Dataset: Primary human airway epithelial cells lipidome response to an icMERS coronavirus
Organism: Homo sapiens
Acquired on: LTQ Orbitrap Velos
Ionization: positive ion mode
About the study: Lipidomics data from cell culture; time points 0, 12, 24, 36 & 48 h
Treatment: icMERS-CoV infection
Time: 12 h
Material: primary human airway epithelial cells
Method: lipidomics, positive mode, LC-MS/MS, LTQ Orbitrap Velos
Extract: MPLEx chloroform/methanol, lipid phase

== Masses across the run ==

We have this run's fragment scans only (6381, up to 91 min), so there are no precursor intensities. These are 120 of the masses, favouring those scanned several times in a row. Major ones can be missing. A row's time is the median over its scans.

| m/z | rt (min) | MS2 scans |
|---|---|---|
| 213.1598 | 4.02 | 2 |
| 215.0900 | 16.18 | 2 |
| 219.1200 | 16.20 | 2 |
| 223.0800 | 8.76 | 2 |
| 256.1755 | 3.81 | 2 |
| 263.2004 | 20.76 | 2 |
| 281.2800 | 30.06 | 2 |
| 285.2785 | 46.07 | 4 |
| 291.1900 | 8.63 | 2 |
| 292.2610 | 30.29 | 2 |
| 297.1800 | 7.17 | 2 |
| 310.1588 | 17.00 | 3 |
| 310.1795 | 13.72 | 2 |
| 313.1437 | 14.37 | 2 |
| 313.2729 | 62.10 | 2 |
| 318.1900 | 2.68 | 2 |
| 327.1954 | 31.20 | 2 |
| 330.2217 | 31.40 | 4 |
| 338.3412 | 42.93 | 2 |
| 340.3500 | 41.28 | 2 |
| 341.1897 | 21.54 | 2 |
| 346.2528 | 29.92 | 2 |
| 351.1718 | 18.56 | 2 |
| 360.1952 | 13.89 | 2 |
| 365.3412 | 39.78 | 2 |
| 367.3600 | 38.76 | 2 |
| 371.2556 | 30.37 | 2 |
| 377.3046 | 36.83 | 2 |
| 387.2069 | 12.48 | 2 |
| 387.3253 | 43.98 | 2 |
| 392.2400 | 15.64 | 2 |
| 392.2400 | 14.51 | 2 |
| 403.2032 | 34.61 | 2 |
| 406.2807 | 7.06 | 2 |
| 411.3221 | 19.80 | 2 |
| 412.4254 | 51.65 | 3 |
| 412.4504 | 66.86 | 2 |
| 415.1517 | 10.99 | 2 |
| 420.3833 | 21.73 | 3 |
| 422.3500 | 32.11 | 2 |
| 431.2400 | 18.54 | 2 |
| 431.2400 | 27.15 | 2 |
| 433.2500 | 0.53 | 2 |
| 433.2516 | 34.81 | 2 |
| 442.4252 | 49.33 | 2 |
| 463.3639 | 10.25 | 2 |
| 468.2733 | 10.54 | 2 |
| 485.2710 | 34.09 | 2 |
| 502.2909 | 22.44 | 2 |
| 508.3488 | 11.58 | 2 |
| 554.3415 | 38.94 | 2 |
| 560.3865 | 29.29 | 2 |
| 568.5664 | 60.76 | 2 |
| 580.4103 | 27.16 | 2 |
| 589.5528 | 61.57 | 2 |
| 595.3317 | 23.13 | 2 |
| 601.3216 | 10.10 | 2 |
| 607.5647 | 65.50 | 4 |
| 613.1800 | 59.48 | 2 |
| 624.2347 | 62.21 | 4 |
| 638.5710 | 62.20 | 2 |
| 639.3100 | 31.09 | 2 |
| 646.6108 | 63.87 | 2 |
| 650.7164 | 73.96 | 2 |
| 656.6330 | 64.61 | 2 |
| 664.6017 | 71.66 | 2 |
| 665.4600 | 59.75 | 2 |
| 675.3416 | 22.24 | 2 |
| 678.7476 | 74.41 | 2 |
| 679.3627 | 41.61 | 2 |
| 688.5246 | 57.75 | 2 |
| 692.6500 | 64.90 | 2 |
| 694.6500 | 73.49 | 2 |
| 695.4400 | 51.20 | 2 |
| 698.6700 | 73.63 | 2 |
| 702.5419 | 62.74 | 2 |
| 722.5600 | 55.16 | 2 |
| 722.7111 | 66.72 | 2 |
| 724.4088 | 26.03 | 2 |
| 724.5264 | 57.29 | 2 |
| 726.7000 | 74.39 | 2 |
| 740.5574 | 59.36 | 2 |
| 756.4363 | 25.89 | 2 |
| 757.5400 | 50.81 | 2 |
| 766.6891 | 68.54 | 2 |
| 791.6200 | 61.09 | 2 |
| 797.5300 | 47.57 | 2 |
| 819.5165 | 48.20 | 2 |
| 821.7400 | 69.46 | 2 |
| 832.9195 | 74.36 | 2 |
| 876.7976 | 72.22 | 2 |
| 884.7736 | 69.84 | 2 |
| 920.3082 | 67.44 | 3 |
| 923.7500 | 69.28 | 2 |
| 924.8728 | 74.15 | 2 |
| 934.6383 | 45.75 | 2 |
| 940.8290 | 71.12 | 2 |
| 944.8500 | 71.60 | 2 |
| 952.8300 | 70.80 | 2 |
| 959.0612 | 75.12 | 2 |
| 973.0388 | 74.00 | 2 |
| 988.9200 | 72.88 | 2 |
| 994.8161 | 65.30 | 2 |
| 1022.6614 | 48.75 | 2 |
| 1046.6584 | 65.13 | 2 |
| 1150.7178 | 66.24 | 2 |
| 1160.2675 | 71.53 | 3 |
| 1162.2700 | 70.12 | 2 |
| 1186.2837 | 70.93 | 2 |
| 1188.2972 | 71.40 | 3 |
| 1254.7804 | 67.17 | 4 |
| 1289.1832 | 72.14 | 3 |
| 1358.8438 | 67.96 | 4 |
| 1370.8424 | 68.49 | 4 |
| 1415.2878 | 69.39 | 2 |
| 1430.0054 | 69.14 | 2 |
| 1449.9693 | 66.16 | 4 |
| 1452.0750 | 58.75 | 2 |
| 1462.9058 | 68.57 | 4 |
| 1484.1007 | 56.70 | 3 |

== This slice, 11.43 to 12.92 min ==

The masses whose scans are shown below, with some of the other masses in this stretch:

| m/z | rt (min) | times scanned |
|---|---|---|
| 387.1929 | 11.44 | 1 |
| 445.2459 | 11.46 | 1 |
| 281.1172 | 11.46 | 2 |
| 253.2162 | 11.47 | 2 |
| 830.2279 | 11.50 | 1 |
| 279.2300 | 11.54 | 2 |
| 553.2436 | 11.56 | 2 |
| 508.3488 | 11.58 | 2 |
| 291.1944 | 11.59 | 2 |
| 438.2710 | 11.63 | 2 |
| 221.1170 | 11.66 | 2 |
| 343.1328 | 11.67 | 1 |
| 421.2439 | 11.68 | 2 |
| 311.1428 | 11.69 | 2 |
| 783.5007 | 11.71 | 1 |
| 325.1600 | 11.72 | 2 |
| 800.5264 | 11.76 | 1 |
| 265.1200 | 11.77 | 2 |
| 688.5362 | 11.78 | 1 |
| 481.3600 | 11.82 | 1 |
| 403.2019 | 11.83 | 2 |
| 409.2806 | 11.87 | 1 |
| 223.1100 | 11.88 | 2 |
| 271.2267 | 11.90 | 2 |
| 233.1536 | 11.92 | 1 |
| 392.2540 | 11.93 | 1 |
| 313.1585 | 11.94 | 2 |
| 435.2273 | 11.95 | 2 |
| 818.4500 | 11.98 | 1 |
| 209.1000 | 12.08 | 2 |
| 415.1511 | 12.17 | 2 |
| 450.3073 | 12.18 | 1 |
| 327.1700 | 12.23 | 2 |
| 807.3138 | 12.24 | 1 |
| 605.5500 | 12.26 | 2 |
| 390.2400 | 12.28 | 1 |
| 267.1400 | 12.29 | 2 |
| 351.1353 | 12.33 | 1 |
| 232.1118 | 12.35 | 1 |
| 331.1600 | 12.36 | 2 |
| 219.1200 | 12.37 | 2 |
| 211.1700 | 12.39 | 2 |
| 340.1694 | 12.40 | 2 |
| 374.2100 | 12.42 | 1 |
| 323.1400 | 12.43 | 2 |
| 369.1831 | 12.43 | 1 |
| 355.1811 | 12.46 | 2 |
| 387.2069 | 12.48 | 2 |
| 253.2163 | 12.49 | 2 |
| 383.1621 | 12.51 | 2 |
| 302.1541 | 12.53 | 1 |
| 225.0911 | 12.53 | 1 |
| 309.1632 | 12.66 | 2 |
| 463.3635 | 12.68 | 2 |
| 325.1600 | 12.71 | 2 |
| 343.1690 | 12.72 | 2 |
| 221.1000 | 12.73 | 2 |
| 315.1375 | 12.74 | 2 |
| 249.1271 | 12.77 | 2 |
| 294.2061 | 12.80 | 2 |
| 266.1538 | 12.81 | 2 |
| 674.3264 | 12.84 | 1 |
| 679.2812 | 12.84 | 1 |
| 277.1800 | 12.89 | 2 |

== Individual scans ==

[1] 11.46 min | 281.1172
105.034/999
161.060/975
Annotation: Composition C18H17O3+; not identified further. Estimated probability 1.00.
Fragment ions:
105.034: C7H5O+
161.060: C10H9O2+

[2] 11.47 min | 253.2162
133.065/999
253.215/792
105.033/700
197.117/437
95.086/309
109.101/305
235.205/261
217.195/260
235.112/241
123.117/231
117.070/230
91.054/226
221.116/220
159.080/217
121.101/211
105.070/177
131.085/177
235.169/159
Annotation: Composition C16H29O2+; not identified further.

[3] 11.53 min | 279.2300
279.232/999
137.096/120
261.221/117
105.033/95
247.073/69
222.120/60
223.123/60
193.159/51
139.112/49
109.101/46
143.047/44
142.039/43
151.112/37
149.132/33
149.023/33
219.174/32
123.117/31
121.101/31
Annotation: Composition C18H31O2+; not identified further. Estimated probability 1.00.
Fragment ions:
105.033: C7H5O+
109.101: C8H13+
121.101: C9H13+
123.117: C9H15+
137.096: C9H13O+
139.112: C9H15O+
149.132: C11H17+
151.112: C10H15O+
193.159: C13H21O+ loss of C5H10O
219.174: C15H23O+ loss of C3H8O
261.221: C18H29O+ loss of H2O
279.232: C18H31O2+ (precursor)

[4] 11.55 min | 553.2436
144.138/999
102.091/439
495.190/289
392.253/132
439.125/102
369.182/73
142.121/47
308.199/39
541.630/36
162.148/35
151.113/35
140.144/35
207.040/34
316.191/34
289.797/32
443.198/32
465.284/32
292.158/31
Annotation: Tentative composition C32H33N4O5+. Estimated probability 0.62.
Fragment ions:
102.091: C5H12NO+
144.138: C8H18NO+
369.182: C21H25N2O4+
495.190: C30H27N2O5+ loss of C2H6N2

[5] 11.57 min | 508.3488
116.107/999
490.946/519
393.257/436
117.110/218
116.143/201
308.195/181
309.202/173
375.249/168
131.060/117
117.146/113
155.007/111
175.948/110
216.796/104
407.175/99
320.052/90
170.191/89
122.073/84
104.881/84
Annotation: By mass alone: 170.191 C11H24N+, 131.060 C8H7N2+, 116.143 C7H18N+. No formula scored well. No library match.

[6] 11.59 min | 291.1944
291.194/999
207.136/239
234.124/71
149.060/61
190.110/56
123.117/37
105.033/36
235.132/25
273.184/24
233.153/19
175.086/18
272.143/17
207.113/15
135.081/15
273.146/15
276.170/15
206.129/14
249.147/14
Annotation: Tentative composition C18H27O3+. This spectrum alone may not be enough to confirm it.

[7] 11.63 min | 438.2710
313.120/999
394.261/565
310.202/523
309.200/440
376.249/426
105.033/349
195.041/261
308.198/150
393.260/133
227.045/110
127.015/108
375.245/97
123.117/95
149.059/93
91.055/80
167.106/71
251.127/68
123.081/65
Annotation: By mass alone: 123.117 C9H15+, 123.081 C8H11O+, 91.055 C7H7+. No formula scored well. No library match.

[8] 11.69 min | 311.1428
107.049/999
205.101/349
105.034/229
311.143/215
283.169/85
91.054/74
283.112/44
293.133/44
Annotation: Formula candidates: C23H19O+, score 0.87; C15H23N2O3S+, score 0.12. Assuming C23H19O+: fragment formulas: 293.133 C23H17+, 283.112 C21H15O+, 205.101 C16H13+, 107.049 C7H7O+, 105.034 C7H5O+, 91.054 C7H7+. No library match.

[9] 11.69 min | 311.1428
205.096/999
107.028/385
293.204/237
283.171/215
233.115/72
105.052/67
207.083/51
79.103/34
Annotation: Formula candidates: C15H23N2O3S+, score 0.09. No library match.

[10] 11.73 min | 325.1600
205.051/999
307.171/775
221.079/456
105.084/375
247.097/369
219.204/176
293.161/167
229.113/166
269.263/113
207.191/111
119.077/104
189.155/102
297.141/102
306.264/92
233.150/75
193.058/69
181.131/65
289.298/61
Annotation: Composition C24H21O+; not identified further. A better scan would help confirm this. Much of the strong signal is not assigned to this ion.

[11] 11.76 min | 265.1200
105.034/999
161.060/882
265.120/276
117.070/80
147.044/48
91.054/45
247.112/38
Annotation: Tentative composition C18H17O2+. Estimated probability 0.69.
Fragment ions:
91.054: C7H7+
105.034: C7H5O+
117.070: C9H9+
147.044: C9H7O2+
161.060: C10H9O2+
265.120: C18H17O2+ (precursor)

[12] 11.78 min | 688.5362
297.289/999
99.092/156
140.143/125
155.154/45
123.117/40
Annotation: By mass alone: 140.143 C9H18N+, 99.092 C5H11N2+. No formula scored well. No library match.

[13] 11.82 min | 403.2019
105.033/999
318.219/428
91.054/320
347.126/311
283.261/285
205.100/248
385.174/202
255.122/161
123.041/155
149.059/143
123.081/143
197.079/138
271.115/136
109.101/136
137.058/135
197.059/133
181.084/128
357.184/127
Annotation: By mass alone: 123.081 C8H11O+, 109.101 C8H13+, 91.054 C7H7+. Often a marker: 91.054 (benzyl or tropylium); isomers are possible. No formula scored well. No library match.

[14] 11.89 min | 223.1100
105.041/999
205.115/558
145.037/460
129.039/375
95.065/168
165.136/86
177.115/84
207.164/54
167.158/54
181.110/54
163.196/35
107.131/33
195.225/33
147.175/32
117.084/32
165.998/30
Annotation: Tentative composition C16H15O+. A better scan would help confirm this. Much of the strong signal is not assigned to this ion.

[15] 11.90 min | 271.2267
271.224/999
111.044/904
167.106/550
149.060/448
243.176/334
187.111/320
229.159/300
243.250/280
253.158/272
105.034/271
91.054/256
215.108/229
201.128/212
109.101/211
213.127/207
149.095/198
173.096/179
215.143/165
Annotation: Tentative composition C16H31O3+.

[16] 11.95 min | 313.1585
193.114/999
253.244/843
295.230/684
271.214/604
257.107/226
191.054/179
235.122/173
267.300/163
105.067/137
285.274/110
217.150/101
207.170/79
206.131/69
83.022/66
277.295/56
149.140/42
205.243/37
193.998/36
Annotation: Composition C23H21O+; not identified further. A better scan would help confirm this. Much of the strong signal is not assigned to this ion.

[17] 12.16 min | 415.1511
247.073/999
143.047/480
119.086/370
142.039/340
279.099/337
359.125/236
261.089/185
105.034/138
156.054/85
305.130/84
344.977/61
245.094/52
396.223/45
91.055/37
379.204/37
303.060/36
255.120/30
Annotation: Formula candidates: C19H28O8P+, score 0.58; C24H24NaO5+, score 0.17. Top candidate: [M+H]+ of C19H27O8P. Assuming C19H28O8P+: assigned product ions: 359.125 C16H24O7P+, 305.130 C17H22O3P+, 279.099 C11H20O6P+, 261.089 C11H18O5P+, 247.073 C10H16O5P+, 245.094 C11H18O4P+, 143.047 C3H12O4P+, 119.086 C9H11+, 105.034 C7H5O+. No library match.

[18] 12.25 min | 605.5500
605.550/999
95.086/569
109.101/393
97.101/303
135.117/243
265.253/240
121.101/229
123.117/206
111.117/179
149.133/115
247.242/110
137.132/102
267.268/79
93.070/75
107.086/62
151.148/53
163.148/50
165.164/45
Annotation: Composition C39H73O4+; not identified further. Estimated probability 1.00.
Fragment ions:
93.070: C7H9+
95.086: C7H11+
97.101: C7H13+
107.086: C8H11+
109.101: C8H13+
111.117: C8H15+
121.101: C9H13+
123.117: C9H15+
135.117: C10H15+
137.132: C10H17+
149.133: C11H17+
151.148: C11H19+
163.148: C12H19+
165.164: C12H21+
247.242: C18H31+
265.253: C18H33O+
267.268: C18H35O+
605.550: C39H73O4+ (precursor)

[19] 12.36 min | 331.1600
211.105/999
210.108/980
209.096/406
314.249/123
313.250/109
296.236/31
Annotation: Formula candidates: C19H21F2N2O+, score 0.26. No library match.

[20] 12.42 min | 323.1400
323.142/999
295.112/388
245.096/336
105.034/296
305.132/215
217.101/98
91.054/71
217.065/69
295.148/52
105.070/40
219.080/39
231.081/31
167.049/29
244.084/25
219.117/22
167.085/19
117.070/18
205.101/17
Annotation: Tentative composition C24H19O+. Estimated probability 0.77.
Fragment ions:
91.054: C7H7+
105.034: C7H5O+
105.070: C8H9+
117.070: C9H9+
167.049: C12H7O+
167.085: C13H11+
205.101: C16H13+
217.065: C16H9O+
217.101: C17H13+
219.080: C16H11O+
219.117: C17H15+
231.081: C17H11O+ loss of C7H8
245.096: C18H13O+ loss of C6H6
295.112: C22H15O+ loss of C2H4
295.148: C23H19+ loss of CO
305.132: C24H17+ loss of H2O
323.142: C24H19O+ (precursor)

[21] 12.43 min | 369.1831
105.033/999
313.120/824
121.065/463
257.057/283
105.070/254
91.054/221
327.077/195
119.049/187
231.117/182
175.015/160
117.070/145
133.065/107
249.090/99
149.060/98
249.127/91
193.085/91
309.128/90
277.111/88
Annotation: Precursor loses C4H8 to 313.120. By mass alone: 117.070 C9H9+, 105.070 C8H9+, 91.054 C7H7+. Often a marker: 91.054 (benzyl or tropylium); isomers are possible. Formula candidates: C19H30O5P+, score 0.37. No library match.

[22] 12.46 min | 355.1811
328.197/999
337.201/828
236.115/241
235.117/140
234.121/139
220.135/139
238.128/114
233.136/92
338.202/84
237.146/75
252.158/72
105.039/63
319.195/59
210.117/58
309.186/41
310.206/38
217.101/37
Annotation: Tentative composition C24H23N2O+. A better scan would help confirm this. Much of the strong signal is not assigned to this ion.

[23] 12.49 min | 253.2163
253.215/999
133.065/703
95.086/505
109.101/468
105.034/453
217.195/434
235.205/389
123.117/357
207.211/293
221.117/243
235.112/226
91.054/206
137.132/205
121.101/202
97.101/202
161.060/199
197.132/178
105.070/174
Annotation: Composition C16H29O2+; not identified further. Estimated probability 0.95.
Fragment ions:
91.054: C7H7+
95.086: C7H11+
97.101: C7H13+
105.070: C8H9+
109.101: C8H13+
121.101: C9H13+
123.117: C9H15+
137.132: C10H17+
207.211: C15H27+ loss of CH2O2
217.195: C16H25+ loss of 2 H2O
235.205: C16H27O+ loss of H2O
253.215: C16H29O2+ (precursor)

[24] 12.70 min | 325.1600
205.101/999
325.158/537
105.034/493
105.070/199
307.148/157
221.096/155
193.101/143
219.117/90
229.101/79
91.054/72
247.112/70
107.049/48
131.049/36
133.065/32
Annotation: Composition C24H21O+; not identified further. Estimated probability 0.95.
Fragment ions:
91.054: C7H7+
105.034: C7H5O+
105.070: C8H9+
107.049: C7H7O+
193.101: C15H13+
205.101: C16H13+
219.117: C17H15+
221.096: C16H13O+
229.101: C18H13+ loss of C6H8O
247.112: C18H15O+ loss of C6H6
307.148: C24H19+ loss of H2O
325.158: C24H21O+ (precursor)

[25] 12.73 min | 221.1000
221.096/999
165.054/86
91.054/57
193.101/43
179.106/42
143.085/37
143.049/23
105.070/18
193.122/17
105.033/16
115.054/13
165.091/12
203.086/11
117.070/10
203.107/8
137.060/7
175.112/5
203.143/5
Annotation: By mass alone: 143.085 C11H11+, 117.070 C9H9+, 115.054 C9H7+, 105.070 C8H9+, 91.054 C7H7+. Often a marker: 91.054 (benzyl or tropylium); isomers are possible. No formula scored well. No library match.

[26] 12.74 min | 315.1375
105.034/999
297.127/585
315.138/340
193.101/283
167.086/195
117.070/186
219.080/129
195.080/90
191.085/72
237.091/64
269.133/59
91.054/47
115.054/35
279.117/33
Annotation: Ion C22H19O2+, likely [M+H]+ of C22H18O2; structure open. Estimated probability 0.86.
Fragment ions:
91.054: C7H7+
105.034: C7H5O+
117.070: C9H9+
167.086: C13H11+
191.085: C15H11+
193.101: C15H13+
195.080: C14H11O+
219.080: C16H11O+ loss of C6H8O
237.091: C16H13O2+ loss of C6H6
269.133: C21H17+ loss of CH2O2
297.127: C22H17O+ loss of H2O
315.138: C22H19O2+ (precursor)
Possible structures for C22H18O2 [M+H]+ (probability):
46% 1,2,4-triphenylbutane-1,4-dione, O=C(CC(C(=O)c1ccccc1)c1ccccc1)c1ccccc1
54% something else

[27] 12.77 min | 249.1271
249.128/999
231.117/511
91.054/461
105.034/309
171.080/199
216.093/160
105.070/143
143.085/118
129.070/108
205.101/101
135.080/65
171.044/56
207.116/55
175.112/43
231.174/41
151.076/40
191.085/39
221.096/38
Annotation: Composition C18H17O+; not identified further. Estimated probability 1.00.
Fragment ions:
91.054: C7H7+
105.034: C7H5O+
105.070: C8H9+
129.070: C10H9+
135.080: C9H11O+
143.085: C11H11+
171.080: C12H11O+ loss of C6H6
191.085: C15H11+ loss of C3H6O
205.101: C16H13+ loss of C2H4O
207.116: C16H15+ loss of C2H2O
216.093: C17H12+•
221.096: C16H13O+ loss of C2H4
231.117: C18H15+ loss of H2O
249.128: C18H17O+ (precursor)

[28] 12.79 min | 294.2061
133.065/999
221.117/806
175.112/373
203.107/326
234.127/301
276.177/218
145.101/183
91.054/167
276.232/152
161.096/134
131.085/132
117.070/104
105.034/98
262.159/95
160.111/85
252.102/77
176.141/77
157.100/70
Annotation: Composition C17H28NO3+; not identified further. Estimated probability 0.99.
Fragment ions:
91.054: C7H7+
105.034: C7H5O+
117.070: C9H9+
131.085: C10H11+
133.065: C9H9O+
145.101: C11H13+
160.111: C11H14N+
161.096: C11H13O+
175.112: C12H15O+
221.117: C13H17O3+ loss of C4H11N

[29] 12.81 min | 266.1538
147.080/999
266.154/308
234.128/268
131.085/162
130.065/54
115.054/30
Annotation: Composition C18H20NO+; not identified further. Estimated probability 0.99.
Fragment ions:
130.065: C9H8N+
131.085: C10H11+
147.080: C10H11O+
234.128: C17H16N+ loss of CH4O
266.154: C18H20NO+ (precursor)

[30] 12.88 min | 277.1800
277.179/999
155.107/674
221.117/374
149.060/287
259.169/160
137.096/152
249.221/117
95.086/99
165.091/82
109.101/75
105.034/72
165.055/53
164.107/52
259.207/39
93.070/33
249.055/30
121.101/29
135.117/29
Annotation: Composition C17H25O3+; not identified further. Estimated probability 0.97.
Fragment ions:
93.070: C7H9+
95.086: C7H11+
105.034: C7H5O+
109.101: C8H13+
121.101: C9H13+
135.117: C10H15+
137.096: C9H13O+
149.060: C9H9O2+
155.107: C9H15O2+
165.055: C9H9O3+
165.091: C10H13O2+
221.117: C13H17O3+ loss of C4H8
259.169: C17H23O2+ loss of H2O
277.179: C17H25O3+ (precursor)

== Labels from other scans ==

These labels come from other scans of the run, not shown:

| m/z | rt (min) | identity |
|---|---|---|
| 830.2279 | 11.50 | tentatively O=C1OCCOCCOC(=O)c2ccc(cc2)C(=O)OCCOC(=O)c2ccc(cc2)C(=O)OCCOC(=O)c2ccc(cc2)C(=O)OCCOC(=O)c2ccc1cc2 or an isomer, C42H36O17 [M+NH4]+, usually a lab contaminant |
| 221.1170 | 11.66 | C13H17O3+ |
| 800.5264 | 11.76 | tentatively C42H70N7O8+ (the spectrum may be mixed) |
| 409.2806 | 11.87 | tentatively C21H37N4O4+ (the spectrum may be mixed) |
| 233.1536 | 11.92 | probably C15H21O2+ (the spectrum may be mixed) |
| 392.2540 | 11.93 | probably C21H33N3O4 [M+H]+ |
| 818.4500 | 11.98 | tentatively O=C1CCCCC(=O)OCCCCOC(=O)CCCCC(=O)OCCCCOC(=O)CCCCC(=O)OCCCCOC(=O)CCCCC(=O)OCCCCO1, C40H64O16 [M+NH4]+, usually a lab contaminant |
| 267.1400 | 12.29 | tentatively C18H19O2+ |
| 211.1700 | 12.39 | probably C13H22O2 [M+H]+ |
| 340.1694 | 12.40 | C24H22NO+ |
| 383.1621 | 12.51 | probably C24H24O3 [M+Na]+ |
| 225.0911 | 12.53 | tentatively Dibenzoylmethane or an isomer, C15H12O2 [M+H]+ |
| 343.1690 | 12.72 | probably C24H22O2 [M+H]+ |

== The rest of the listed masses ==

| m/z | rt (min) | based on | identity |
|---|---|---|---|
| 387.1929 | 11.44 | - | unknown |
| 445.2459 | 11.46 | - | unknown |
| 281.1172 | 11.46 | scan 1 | C18H17O3+ |
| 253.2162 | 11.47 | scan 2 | probably C16H29O2+ |
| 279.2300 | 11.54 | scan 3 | C18H31O2+ |
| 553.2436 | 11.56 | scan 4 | tentatively C32H33N4O5+ |
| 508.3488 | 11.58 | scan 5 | unknown |
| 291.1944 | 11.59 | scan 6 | tentatively C18H27O3+ |
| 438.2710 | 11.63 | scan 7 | unknown |
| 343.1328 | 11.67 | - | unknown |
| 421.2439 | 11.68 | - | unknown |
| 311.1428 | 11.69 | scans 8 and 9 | unknown |
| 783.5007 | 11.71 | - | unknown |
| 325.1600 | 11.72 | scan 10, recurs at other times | probably C24H21O+ (the spectrum may be mixed) (perhaps background, or a peak's tail) |
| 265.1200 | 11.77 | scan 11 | tentatively C18H17O2+ |
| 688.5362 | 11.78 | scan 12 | unknown |
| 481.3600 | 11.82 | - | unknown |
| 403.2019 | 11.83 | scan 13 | unknown |
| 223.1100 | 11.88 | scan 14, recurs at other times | tentatively C16H15O+ (the spectrum may be mixed) (perhaps background, or a peak's tail) |
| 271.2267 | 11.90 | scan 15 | tentatively C16H31O3+ |
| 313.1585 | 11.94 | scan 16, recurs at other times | probably C23H21O+ (the spectrum may be mixed) (perhaps background, or a peak's tail) |
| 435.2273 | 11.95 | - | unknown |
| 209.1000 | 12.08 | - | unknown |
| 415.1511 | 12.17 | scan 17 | unknown |
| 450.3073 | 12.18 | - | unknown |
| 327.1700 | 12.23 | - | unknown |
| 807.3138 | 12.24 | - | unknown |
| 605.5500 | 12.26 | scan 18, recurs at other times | C39H73O4+ (perhaps background, or a peak's tail) |
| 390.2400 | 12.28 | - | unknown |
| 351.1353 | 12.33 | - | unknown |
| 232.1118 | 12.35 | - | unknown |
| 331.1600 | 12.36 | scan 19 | unknown |
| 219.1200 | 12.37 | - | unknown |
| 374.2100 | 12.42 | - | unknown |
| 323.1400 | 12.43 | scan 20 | tentatively C24H19O+ |
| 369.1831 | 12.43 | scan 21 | unknown |
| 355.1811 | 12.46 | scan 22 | tentatively C24H23N2O+ (the spectrum may be mixed) |
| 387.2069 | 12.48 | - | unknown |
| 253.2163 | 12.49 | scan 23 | C16H29O2+ |
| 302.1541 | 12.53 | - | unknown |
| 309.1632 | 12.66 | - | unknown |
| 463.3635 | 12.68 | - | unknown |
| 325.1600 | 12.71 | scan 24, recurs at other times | C24H21O+ (perhaps background, or a peak's tail) |
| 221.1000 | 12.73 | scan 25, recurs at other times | unknown (perhaps background, or a peak's tail) |
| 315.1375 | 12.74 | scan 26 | probably C22H18O2 [M+H]+ |
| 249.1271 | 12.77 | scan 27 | C18H17O+ |
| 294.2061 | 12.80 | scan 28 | C17H28NO3+ |
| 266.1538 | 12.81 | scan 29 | C18H20NO+ |
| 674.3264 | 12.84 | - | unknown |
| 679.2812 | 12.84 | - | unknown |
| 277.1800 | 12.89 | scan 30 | C17H25O3+ |